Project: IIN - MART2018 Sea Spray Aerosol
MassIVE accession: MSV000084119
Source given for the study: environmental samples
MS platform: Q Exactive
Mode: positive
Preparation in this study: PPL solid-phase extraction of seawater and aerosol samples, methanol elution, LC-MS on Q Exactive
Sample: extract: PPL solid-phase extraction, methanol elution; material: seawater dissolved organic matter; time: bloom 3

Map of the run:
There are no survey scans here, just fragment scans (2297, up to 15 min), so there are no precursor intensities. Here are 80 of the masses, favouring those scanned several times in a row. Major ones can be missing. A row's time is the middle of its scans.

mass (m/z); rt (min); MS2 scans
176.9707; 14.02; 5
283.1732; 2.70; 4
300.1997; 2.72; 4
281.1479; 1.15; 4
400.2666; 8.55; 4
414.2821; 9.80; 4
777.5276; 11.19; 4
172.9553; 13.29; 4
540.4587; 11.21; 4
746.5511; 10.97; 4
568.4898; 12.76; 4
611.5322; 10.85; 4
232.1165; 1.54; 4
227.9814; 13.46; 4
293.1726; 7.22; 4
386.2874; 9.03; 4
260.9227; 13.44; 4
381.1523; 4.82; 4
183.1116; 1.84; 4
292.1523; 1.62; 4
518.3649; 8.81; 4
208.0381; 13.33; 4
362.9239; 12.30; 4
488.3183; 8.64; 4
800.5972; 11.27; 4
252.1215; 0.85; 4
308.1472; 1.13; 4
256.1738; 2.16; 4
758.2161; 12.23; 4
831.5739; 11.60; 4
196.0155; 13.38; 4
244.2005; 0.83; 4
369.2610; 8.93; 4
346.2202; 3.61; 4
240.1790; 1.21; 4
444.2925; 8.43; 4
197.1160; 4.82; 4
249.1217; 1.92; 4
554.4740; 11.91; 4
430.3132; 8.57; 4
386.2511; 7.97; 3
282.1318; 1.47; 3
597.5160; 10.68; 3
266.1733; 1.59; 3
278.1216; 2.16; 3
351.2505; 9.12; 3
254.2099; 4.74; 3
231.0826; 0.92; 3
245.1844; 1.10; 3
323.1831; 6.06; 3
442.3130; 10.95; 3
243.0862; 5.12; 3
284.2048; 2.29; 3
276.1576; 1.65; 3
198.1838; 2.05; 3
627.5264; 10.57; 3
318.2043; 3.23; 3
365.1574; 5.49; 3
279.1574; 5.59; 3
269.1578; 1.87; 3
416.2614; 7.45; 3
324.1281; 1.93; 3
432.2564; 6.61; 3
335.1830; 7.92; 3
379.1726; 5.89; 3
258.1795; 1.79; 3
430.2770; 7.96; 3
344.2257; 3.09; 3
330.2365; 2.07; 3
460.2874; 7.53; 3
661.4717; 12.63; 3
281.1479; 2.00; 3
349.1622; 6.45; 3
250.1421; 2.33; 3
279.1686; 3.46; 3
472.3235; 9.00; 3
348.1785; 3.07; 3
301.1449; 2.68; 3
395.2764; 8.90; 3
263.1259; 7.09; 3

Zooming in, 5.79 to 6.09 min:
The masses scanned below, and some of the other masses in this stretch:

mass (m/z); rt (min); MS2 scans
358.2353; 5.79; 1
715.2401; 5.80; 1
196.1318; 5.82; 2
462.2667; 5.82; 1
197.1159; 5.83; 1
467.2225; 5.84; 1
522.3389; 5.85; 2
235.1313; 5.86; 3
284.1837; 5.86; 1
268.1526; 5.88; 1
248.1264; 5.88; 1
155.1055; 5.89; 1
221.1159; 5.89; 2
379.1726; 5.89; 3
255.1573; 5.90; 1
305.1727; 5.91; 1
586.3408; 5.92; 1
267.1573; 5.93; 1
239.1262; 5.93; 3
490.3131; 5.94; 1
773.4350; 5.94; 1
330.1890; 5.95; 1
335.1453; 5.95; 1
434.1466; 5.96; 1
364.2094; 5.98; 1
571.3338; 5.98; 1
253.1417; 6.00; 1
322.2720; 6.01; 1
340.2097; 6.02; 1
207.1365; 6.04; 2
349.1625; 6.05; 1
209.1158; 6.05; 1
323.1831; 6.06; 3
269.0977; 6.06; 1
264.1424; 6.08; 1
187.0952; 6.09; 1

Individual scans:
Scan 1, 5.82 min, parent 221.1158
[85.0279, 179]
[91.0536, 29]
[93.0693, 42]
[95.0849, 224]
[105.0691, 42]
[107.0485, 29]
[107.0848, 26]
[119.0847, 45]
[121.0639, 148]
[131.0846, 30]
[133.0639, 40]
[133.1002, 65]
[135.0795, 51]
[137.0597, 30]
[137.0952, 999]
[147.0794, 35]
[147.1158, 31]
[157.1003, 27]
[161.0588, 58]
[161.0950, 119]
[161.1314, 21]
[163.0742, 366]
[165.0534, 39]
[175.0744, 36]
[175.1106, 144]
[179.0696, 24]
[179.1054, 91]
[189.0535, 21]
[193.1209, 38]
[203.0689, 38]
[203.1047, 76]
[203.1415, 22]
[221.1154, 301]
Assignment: The ion is C13H17O3+.
Peak formulas, by exact mass: 85.0279: C4H5O2+ | 93.0693: C7H9+ | 95.0849: C7H11+ | 105.0691: C8H9+ | 119.0847: C9H11+ | 121.0639: C8H9O+ | 133.0639: C9H9O+ (C4H8O2 lost) | 133.1002: C10H13+ (C3H4O3 lost) | 135.0795: C9H11O+ (C4H6O2 lost) | 137.0952: C9H13O+ (C4H4O2 lost) | 161.0588: C10H9O2+ (C3H8O lost) | 161.0950: C11H13O+ (C2H4O2 lost) | 163.0742: C10H11O2+ (C3H6O lost) | 175.1106: C12H15O+ (CH2O2 lost) | 179.1054: C11H15O2+ (C2H2O lost) | 203.1047: C13H15O2+ (H2O lost) | 221.1154: precursor

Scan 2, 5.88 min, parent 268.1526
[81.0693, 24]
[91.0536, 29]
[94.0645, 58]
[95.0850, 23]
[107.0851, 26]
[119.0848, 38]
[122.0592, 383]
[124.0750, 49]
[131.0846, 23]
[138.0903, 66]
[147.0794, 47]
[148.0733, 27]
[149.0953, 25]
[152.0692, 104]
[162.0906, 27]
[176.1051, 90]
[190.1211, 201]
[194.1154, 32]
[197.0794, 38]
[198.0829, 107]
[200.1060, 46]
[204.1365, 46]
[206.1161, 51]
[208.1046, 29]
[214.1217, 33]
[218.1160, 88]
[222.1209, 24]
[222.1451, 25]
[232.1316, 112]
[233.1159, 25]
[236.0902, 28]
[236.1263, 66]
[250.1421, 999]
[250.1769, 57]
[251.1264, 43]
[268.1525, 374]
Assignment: Ion C14H22NO4+, likely [M+H]+ of C14H21NO4; structure open.
Peak formulas, by exact mass: 94.0645: C6H8N+ | 122.0592: C7H8NO+ | 124.0750: C7H10NO+ | 138.0903: C8H12NO+ | 147.0794: C10H11O+ | 152.0692: C8H10NO2+ | 176.1051: C11H14NO+ (C3H8O3 lost) | 190.1211: C12H16NO+ (C2H6O3 lost) | 200.1060: C13H14NO+ | 204.1365: C13H18NO+ (CH2O2 + H2O lost) | 206.1161: C12H16NO2+ (C2H6O2 lost) | 218.1160: C13H16NO2+ | 232.1316: C14H18NO2+ (2 H2O lost) | 236.1263: C13H18NO3+ (CH4O lost) | 250.1421: C14H20NO3+ (H2O lost) | 251.1264: C14H19O4+ (NH3 lost) | 268.1525: precursor

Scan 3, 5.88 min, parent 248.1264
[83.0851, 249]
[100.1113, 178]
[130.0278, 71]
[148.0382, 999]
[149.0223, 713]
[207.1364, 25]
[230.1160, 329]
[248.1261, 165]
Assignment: [M+H]+ of C14H17NO3, probably 2-(cyclohexylcarbamoyl)benzoic acid, O=C(O)c1ccccc1C(=O)NC1CCCCC1. Class: Benzene and substituted derivatives.
Peak formulas, by exact mass: 83.0851: C6H11+ (*C1CCCCC1) | 100.1113: C6H14N+ (*NC1CCCCC1) | 148.0382: C8H6NO2+ | 149.0223: C8H5O3+ (*C(=O)c1ccccc1C(=O)O) | 230.1160: C14H16NO2+ (H2O lost) | 248.1261: precursor
Possible structures for C14H17NO3 [M+H]+ (probability): 2-(cyclohexylcarbamoyl)benzoic acid, O=C(O)c1ccccc1C(=O)NC1CCCCC1, p=0.76 | something else, p=0.24

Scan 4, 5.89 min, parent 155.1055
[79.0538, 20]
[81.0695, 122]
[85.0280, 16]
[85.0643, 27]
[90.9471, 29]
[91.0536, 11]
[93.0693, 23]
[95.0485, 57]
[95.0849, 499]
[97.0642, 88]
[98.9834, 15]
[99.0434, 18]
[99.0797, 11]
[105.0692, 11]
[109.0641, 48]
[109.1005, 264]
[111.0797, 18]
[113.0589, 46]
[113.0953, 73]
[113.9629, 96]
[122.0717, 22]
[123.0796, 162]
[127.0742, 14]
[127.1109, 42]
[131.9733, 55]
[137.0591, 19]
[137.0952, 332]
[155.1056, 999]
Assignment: The ion is C9H15O2+.
Peak formulas, by exact mass: 79.0538: C6H7+ (C3H8O2 lost) | 81.0695: C6H9+ (C3H6O2 lost) | 85.0643: C5H9O+ (C4H6O lost) | 93.0693: C7H9+ (C2H6O2 lost) | 95.0485: C6H7O+ (C3H8O lost) | 95.0849: C7H11+ (C2H4O2 lost) | 97.0642: C6H9O+ (C3H6O lost) | 109.0641: C7H9O+ (C2H6O lost) | 109.1005: C8H13+ (CH2O2 lost) | 113.0589: C6H9O2+ (C3H6 lost) | 113.0953: C7H13O+ (C2H2O lost) | 123.0796: C8H11O+ (CH4O lost) | 127.1109: C8H15O+ (CO lost) | 137.0952: C9H13O+ (H2O lost) | 155.1056: precursor

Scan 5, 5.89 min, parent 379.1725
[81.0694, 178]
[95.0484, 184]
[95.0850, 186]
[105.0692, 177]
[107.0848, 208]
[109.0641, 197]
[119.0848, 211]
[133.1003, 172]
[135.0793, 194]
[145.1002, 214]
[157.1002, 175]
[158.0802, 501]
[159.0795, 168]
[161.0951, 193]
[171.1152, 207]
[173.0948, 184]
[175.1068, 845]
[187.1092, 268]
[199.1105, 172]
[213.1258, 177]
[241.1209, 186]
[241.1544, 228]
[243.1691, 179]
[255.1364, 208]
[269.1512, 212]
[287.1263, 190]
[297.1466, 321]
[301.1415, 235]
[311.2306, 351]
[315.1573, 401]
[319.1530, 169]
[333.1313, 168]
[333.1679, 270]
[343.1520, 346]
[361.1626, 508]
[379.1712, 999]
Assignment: Ion C20H27O7+, likely [M+H]+ of C20H26O7; structure open.
Peak formulas, by exact mass: 81.0694: C6H9+ | 95.0484: C6H7O+ | 95.0850: C7H11+ | 105.0692: C8H9+ | 107.0848: C8H11+ | 109.0641: C7H9O+ | 119.0848: C9H11+ | 133.1003: C10H13+ | 135.0793: C9H11O+ | 145.1002: C11H13+ | 157.1002: C12H13+ | 159.0795: C11H11O+ | 161.0951: C11H13O+ | 171.1152: C13H15+ | 173.0948: C12H13O+ | 199.1105: C14H15O+ | 213.1258: C15H17O+ | 241.1209: C16H17O2+ | 255.1364: C17H19O2+ | 269.1512: C18H21O2+ | 287.1263: C17H19O4+ (C3H8O3 lost) | 297.1466: C19H21O3+ | 301.1415: C18H21O4+ (C2H6O3 lost) | 315.1573: C19H23O4+ (CH2O2 + H2O lost) | 333.1313: C18H21O6+ (C2H6O lost) | 333.1679: C19H25O5+ (CH2O2 lost) | 343.1520: C20H23O5+ (2 H2O lost) | 361.1626: C20H25O6+ (H2O lost) | 379.1712: precursor

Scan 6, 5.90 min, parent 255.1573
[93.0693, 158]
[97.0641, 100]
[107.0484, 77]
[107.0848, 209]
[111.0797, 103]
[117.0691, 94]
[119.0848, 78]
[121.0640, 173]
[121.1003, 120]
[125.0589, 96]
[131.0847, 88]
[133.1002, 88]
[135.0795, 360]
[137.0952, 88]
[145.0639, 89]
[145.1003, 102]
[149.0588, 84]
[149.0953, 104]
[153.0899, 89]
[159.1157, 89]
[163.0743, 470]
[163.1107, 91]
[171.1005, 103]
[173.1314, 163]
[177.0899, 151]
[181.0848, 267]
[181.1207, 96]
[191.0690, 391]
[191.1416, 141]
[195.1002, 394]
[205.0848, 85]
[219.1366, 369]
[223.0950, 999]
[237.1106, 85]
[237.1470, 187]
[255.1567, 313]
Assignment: Ion C14H23O4+, likely [M+H]+ of C14H22O4; structure open.
Peak formulas, by exact mass: 93.0693: C7H9+ | 97.0641: C6H9O+ | 107.0484: C7H7O+ | 107.0848: C8H11+ | 111.0797: C7H11O+ | 117.0691: C9H9+ | 119.0848: C9H11+ | 121.0640: C8H9O+ | 121.1003: C9H13+ | 125.0589: C7H9O2+ | 131.0847: C10H11+ | 133.1002: C10H13+ | 135.0795: C9H11O+ | 137.0952: C9H13O+ | 145.1003: C11H13+ | 149.0953: C10H13O+ | 153.0899: C9H13O2+ | 159.1157: C12H15+ | 163.1107: C11H15O+ (C3H8O3 lost) | 171.1005: C9H15O3+ (C5H8O lost) | 173.1314: C13H17+ | 177.0899: C11H13O2+ | 181.0848: C10H13O3+ (C4H10O lost) | 181.1207: C11H17O2+ (C3H6O2 lost) | 191.1416: C13H19O+ (CH2O2 + H2O lost) | 195.1002: C11H15O3+ (C3H8O lost) | 219.1366: C14H19O2+ (2 H2O lost) | 237.1470: C14H21O3+ (H2O lost) | 255.1567: precursor

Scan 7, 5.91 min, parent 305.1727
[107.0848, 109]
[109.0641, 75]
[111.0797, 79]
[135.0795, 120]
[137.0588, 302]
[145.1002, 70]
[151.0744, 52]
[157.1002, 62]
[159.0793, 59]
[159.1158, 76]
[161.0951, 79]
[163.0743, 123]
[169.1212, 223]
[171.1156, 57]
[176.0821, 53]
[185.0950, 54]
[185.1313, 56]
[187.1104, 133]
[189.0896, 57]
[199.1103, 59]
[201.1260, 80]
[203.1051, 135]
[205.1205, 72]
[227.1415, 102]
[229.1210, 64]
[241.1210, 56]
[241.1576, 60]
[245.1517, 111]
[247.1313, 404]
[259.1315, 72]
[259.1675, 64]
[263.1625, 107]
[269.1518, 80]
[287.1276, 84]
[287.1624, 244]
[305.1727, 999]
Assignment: The ion is C18H25O4+.
Peak formulas, by exact mass: 107.0848: C8H11+ | 109.0641: C7H9O+ | 111.0797: C7H11O+ | 135.0795: C9H11O+ | 137.0588: C8H9O2+ | 145.1002: C11H13+ | 151.0744: C9H11O2+ | 157.1002: C12H13+ | 159.0793: C11H11O+ | 159.1158: C12H15+ | 161.0951: C11H13O+ | 163.0743: C10H11O2+ | 169.1212: C10H17O2+ | 171.1156: C13H15+ | 176.0821: C11H12O2+• | 185.0950: C13H13O+ | 185.1313: C14H17+ | 187.1104: C13H15O+ | 189.0896: C12H13O2+ | 199.1103: C14H15O+ | 201.1260: C14H17O+ | 203.1051: C13H15O2+ | 205.1205: C13H17O2+ | 227.1415: C16H19O+ (C2H6O3 lost) | 229.1210: C15H17O2+ (C3H8O2 lost) | 241.1210: C16H17O2+ | 241.1576: C17H21O+ (CH2O2 + H2O lost) | 245.1517: C16H21O2+ (C2H4O2 lost) | 247.1313: C15H19O3+ (C3H6O lost) | 259.1315: C16H19O3+ (C2H6O lost) | 259.1675: C17H23O2+ (CH2O2 lost) | 263.1625: C16H23O3+ (C2H2O lost) | 269.1518: C18H21O2+ (2 H2O lost) | 287.1624: C18H23O3+ (H2O lost) | 305.1727: precursor

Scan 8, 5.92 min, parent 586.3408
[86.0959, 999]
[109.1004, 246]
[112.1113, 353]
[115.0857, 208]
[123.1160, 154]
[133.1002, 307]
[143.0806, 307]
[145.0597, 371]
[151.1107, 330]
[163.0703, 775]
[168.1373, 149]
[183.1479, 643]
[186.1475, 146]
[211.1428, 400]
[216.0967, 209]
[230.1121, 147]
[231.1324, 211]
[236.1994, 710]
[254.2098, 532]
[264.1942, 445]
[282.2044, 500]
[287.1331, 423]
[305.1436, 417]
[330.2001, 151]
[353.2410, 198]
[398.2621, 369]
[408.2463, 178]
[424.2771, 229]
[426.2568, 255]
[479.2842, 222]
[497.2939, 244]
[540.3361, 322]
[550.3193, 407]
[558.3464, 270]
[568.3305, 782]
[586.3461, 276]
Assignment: Ion C27H48N5O9+, likely [M+H]+ of C27H47N5O9; structure open.
Peak formulas, by exact mass: 86.0959: C5H12N+ | 109.1004: C8H13+ | 112.1113: C7H14N+ | 115.0857: C5H11N2O+ | 123.1160: C9H15+ | 133.1002: C10H13+ | 143.0806: C6H11N2O2+ | 145.0597: C5H9N2O3+ | 151.1107: C10H15O+ | 163.0703: C5H11N2O4+ | 168.1373: C10H18NO+ | 183.1479: C10H19N2O+ | 186.1475: C10H20NO2+ | 211.1428: C11H19N2O2+ | 216.0967: C8H14N3O4+ | 230.1121: C9H16N3O4+ | 231.1324: C10H19N2O4+ | 236.1994: C15H26NO+ | 254.2098: C15H28NO2+ | 264.1942: C16H26NO2+ | 282.2044: C16H28NO3+ | 287.1331: C11H19N4O5+ | 305.1436: C11H21N4O6+ | 330.2001: C15H28N3O5+ | 353.2410: C19H33N2O4+ | 398.2621: C20H36N3O5+ | 408.2463: C21H34N3O5+ | 424.2771: C22H38N3O5+ | 426.2568: C21H36N3O6+ | 479.2842: C24H39N4O6+ | 497.2939: C24H41N4O7+ (C3H7NO2 lost) | 540.3361: C26H46N5O7+ (CH2O2 lost) | 550.3193: C27H44N5O7+ (2 H2O lost) | 558.3464: C26H48N5O8+ (CO lost) | 568.3305: C27H46N5O8+ (H2O lost) | 586.3461: precursor

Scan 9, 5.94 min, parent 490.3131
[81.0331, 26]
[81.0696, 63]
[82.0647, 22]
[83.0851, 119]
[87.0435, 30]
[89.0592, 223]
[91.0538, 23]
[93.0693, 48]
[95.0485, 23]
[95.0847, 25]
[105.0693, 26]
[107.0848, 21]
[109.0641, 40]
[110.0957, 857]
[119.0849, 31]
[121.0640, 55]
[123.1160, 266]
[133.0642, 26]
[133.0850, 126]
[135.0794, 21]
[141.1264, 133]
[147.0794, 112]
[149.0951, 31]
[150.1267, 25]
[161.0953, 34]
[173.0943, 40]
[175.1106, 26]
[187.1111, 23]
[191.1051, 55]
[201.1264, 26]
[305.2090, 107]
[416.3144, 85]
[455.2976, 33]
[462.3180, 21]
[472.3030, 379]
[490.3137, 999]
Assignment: Ion formula probably C28H44NO6+.
Peak formulas, by exact mass: 81.0696: C6H9+ | 83.0851: C6H11+ | 93.0693: C7H9+ | 109.0641: C7H9O+ | 110.0957: C7H12N+ | 121.0640: C8H9O+ | 123.1160: C9H15+ | 141.1264: C9H17O+ | 147.0794: C10H11O+ | 173.0943: C12H13O+ | 191.1051: C12H15O2+ | 305.2090: C19H29O3+ | 416.3144: C26H42NO3+ (C2H2O3 lost) | 472.3030: C28H42NO5+ (H2O lost) | 490.3137: precursor

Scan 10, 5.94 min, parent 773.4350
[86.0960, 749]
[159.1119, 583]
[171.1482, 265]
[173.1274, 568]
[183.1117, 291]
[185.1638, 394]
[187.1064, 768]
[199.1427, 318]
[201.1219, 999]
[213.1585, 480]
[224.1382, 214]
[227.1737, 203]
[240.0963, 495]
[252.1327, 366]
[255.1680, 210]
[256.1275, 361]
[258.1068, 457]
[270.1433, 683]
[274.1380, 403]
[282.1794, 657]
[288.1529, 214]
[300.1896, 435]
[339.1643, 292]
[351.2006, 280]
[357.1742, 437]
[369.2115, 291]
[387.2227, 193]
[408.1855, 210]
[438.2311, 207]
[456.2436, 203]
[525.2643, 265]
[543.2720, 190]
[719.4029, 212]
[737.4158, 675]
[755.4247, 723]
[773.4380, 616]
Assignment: Ion C34H61N8O12+, likely [M+H]+ of C34H60N8O12; structure open.
Peak formulas, by exact mass: 86.0960: C5H12N+ | 159.1119: C7H15N2O2+ | 171.1482: C9H19N2O+ | 173.1274: C8H17N2O2+ | 183.1117: C9H15N2O2+ | 185.1638: C10H21N2O+ | 187.1064: C8H15N2O3+ | 199.1427: C10H19N2O2+ | 201.1219: C9H17N2O3+ | 213.1585: C11H21N2O2+ | 224.1382: C11H18N3O2+ | 227.1737: C12H23N2O2+ | 240.0963: C10H14N3O4+ | 252.1327: C12H18N3O3+ | 255.1680: C13H23N2O3+ | 256.1275: C11H18N3O4+ | 258.1068: C10H16N3O5+ | 270.1433: C12H20N3O4+ | 274.1380: C11H20N3O5+ | 282.1794: C14H24N3O3+ | 288.1529: C12H22N3O5+ | 300.1896: C14H26N3O4+ | 387.2227: C18H27N8O2+ | 408.1855: C18H26N5O6+ | 543.2720: C23H39N6O9+ | 719.4029: C34H55N8O9+ (3 H2O lost) | 737.4158: C34H57N8O10+ (2 H2O lost) | 755.4247: C34H59N8O11+ (H2O lost) | 773.4380: precursor

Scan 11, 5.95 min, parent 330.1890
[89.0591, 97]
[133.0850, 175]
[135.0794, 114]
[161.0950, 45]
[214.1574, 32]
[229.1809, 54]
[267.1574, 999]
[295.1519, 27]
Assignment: The ion is C16H28NO6+.
Peak formulas, by exact mass: 89.0591: C4H9O2+ | 133.0850: C6H13O3+ | 135.0794: C9H11O+ | 161.0950: C11H13O+ | 267.1574: C15H23O4+ (CH5NO2 lost)

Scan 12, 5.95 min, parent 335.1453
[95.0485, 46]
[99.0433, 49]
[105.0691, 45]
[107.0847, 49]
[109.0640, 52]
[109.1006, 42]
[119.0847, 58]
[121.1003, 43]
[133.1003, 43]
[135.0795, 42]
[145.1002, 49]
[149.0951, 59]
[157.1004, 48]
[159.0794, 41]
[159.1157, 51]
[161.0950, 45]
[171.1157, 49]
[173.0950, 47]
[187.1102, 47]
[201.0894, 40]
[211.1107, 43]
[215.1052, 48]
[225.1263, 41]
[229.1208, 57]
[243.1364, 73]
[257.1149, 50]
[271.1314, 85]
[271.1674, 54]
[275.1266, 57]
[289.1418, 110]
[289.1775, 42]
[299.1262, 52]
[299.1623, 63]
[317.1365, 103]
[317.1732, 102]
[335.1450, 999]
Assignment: Ion C18H23O6+, likely [M+H]+ of C18H22O6; structure open.
Peak formulas, by exact mass: 95.0485: C6H7O+ | 99.0433: C5H7O2+ | 105.0691: C8H9+ | 107.0847: C8H11+ | 109.0640: C7H9O+ | 109.1006: C8H13+ | 119.0847: C9H11+ | 121.1003: C9H13+ | 133.1003: C10H13+ | 135.0795: C9H11O+ | 145.1002: C11H13+ | 149.0951: C10H13O+ | 157.1004: C12H13+ | 159.0794: C11H11O+ | 159.1157: C12H15+ | 161.0950: C11H13O+ | 171.1157: C13H15+ | 173.0950: C12H13O+ | 187.1102: C13H15O+ | 201.0894: C13H13O2+ | 211.1107: C15H15O+ | 215.1052: C14H15O2+ | 225.1263: C16H17O+ | 229.1208: C15H17O2+ | 243.1364: C16H19O2+ (C2H4O4 lost) | 257.1149: C16H17O3+ (C2H6O3 lost) | 271.1314: C17H19O3+ (CH2O2 + H2O lost) | 275.1266: C16H19O4+ (C2H4O2 lost) | 289.1418: C17H21O4+ (CH2O2 lost) | 299.1262: C18H19O4+ (2 H2O lost) | 317.1365: C18H21O5+ (H2O lost) | 335.1450: precursor

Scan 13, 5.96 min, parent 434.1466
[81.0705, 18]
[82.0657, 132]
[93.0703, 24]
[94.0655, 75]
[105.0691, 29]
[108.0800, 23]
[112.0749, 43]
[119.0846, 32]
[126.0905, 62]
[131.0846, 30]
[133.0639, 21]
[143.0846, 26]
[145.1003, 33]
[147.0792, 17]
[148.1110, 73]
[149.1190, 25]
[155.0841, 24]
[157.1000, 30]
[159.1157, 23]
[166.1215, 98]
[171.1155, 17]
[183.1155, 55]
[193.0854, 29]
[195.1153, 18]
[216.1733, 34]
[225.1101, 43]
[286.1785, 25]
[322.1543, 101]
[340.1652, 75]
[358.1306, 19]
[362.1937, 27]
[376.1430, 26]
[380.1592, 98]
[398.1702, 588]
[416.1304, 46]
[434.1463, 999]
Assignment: Mass differences fit HCl to 398.1702. By mass alone: 166.1215 C10H16NO+, 157.1000 C12H13+, 148.1110 C10H14N+, 145.1003 C11H13+, 131.0846 C10H11+, 126.0905 C7H12NO+, 119.0846 C9H11+, 112.0749 C6H10NO+, 105.0691 C8H9+.

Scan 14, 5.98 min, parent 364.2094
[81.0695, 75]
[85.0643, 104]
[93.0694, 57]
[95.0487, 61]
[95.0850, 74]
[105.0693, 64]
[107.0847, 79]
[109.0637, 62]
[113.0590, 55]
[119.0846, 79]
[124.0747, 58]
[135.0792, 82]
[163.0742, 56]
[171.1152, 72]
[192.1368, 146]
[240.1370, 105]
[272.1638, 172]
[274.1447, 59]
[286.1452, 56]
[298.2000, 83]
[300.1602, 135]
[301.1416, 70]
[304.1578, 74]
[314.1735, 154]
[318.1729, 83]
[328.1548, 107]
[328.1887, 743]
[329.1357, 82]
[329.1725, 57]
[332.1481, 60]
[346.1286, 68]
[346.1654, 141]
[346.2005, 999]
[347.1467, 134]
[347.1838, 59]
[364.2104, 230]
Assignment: Ion C20H30NO5+, likely [M+H]+ of C20H29NO5; structure open.

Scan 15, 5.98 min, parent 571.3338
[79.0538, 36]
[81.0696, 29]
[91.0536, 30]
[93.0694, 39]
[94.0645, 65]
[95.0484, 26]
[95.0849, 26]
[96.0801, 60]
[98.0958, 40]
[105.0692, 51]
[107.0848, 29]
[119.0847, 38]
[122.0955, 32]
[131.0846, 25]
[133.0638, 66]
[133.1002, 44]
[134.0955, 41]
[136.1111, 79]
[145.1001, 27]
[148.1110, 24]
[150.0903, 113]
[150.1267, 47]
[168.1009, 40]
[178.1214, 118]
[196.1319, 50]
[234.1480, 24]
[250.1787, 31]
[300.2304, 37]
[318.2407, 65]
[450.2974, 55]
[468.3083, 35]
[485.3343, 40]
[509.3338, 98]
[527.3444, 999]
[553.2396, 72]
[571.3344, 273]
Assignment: Ion C32H47N2O7+, likely [M+H]+ of C32H46N2O7; structure open.
Peak formulas, by exact mass: 94.0645: C6H8N+ | 96.0801: C6H10N+ | 105.0692: C8H9+ | 133.0638: C9H9O+ | 133.1002: C10H13+ | 134.0955: C9H12N+ | 136.1111: C9H14N+ | 150.0903: C9H12NO+ | 150.1267: C10H16N+ | 168.1009: C9H14NO2+ | 178.1214: C11H16NO+ | 196.1319: C11H18NO2+ | 318.2407: C20H32NO2+ | 450.2974: C29H40NO3+ | 509.3338: C31H45N2O4+ (CH2O3 lost) | 527.3444: C31H47N2O5+ (CO2 lost) | 571.3344: precursor

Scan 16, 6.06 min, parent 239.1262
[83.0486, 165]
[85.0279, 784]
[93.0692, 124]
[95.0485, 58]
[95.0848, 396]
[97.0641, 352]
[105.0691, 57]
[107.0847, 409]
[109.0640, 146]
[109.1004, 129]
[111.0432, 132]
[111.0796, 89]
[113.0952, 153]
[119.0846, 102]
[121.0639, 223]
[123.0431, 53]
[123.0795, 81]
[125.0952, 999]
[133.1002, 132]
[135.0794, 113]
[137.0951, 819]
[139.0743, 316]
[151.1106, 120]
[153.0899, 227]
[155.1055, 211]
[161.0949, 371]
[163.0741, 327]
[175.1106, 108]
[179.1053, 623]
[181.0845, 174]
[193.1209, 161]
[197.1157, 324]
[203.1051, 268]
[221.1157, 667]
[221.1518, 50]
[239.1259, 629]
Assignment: Ion C13H19O4+, likely [M+H]+ of C13H18O4; structure open.
Peak formulas, by exact mass: 83.0486: C5H7O+ | 85.0279: C4H5O2+ | 93.0692: C7H9+ | 95.0485: C6H7O+ | 95.0848: C7H11+ | 97.0641: C6H9O+ | 105.0691: C8H9+ | 107.0847: C8H11+ | 109.0640: C7H9O+ | 109.1004: C8H13+ | 111.0432: C6H7O2+ | 111.0796: C7H11O+ | 113.0952: C7H13O+ | 119.0846: C9H11+ | 121.0639: C8H9O+ | 123.0431: C7H7O2+ | 123.0795: C8H11O+ | 125.0952: C8H13O+ | 133.1002: C10H13+ | 135.0794: C9H11O+ | 137.0951: C9H13O+ | 139.0743: C8H11O2+ | 151.1106: C10H15O+ (C3H4O3 lost) | 153.0899: C9H13O2+ (C4H6O2 lost) | 155.1055: C9H15O2+ (C4H4O2 lost) | 161.0949: C11H13O+ (C2H6O3 lost) | 163.0741: C10H11O2+ (C3H8O2 lost) | 175.1106: C12H15O+ (CH2O2 + H2O lost) | 179.1053: C11H15O2+ (C2H4O2 lost) | 181.0845: C10H13O3+ (C3H6O lost) | 193.1209: C12H17O2+ (CH2O2 lost) | 197.1157: C11H17O3+ (C2H2O lost) | 203.1051: C13H15O2+ (2 H2O lost) | 221.1157: C13H17O3+ (H2O lost) | 239.1259: precursor

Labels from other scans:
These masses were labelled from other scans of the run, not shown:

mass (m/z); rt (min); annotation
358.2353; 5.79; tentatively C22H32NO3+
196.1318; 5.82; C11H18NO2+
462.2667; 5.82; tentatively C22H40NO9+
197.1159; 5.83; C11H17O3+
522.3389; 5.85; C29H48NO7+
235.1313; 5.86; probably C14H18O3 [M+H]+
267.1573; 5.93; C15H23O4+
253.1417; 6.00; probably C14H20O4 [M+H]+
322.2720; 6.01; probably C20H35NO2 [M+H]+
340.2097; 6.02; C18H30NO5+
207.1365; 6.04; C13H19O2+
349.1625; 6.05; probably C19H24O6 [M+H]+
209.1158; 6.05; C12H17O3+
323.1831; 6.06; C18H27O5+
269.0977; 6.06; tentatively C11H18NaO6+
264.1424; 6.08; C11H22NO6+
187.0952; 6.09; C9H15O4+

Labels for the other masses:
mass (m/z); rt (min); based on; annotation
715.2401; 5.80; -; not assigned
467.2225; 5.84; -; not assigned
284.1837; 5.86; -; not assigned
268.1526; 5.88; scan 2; probably C14H21NO4 [M+H]+
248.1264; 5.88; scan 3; likely 2-(cyclohexylcarbamoyl)benzoic acid, C14H17NO3 [M+H]+
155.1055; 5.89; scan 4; C9H15O2+
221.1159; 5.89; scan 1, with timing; probably [M+H-H2O]+ of the molecule that gives 239.1262 (C13H18O4), in a PEG-type series, so probably a contaminant
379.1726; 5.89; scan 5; probably C20H26O7 [M+H]+
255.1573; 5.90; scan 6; probably C14H22O4 [M+H]+
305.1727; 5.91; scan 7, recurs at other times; C18H25O4+ (perhaps background, or a peak's tail)
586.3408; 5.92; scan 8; probably C27H47N5O9 [M+H]+
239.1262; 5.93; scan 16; probably C13H18O4 [M+H]+, in a PEG-type series, so probably a contaminant
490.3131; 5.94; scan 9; tentatively C28H44NO6+
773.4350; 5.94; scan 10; probably C34H60N8O12 [M+H]+
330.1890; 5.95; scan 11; C16H28NO6+
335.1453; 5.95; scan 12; probably C18H22O6 [M+H]+
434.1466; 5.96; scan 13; not assigned
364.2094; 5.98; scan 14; probably C20H29NO5 [M+H]+
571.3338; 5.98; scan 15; probably C32H46N2O7 [M+H]+

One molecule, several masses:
- At 5.93 min, 2 masses probably come from one molecule, C13H18O4, in a PEG-type series, so probably a contaminant: 239.1262 [M+H]+ and 221.1159 [M+H-H2O]+.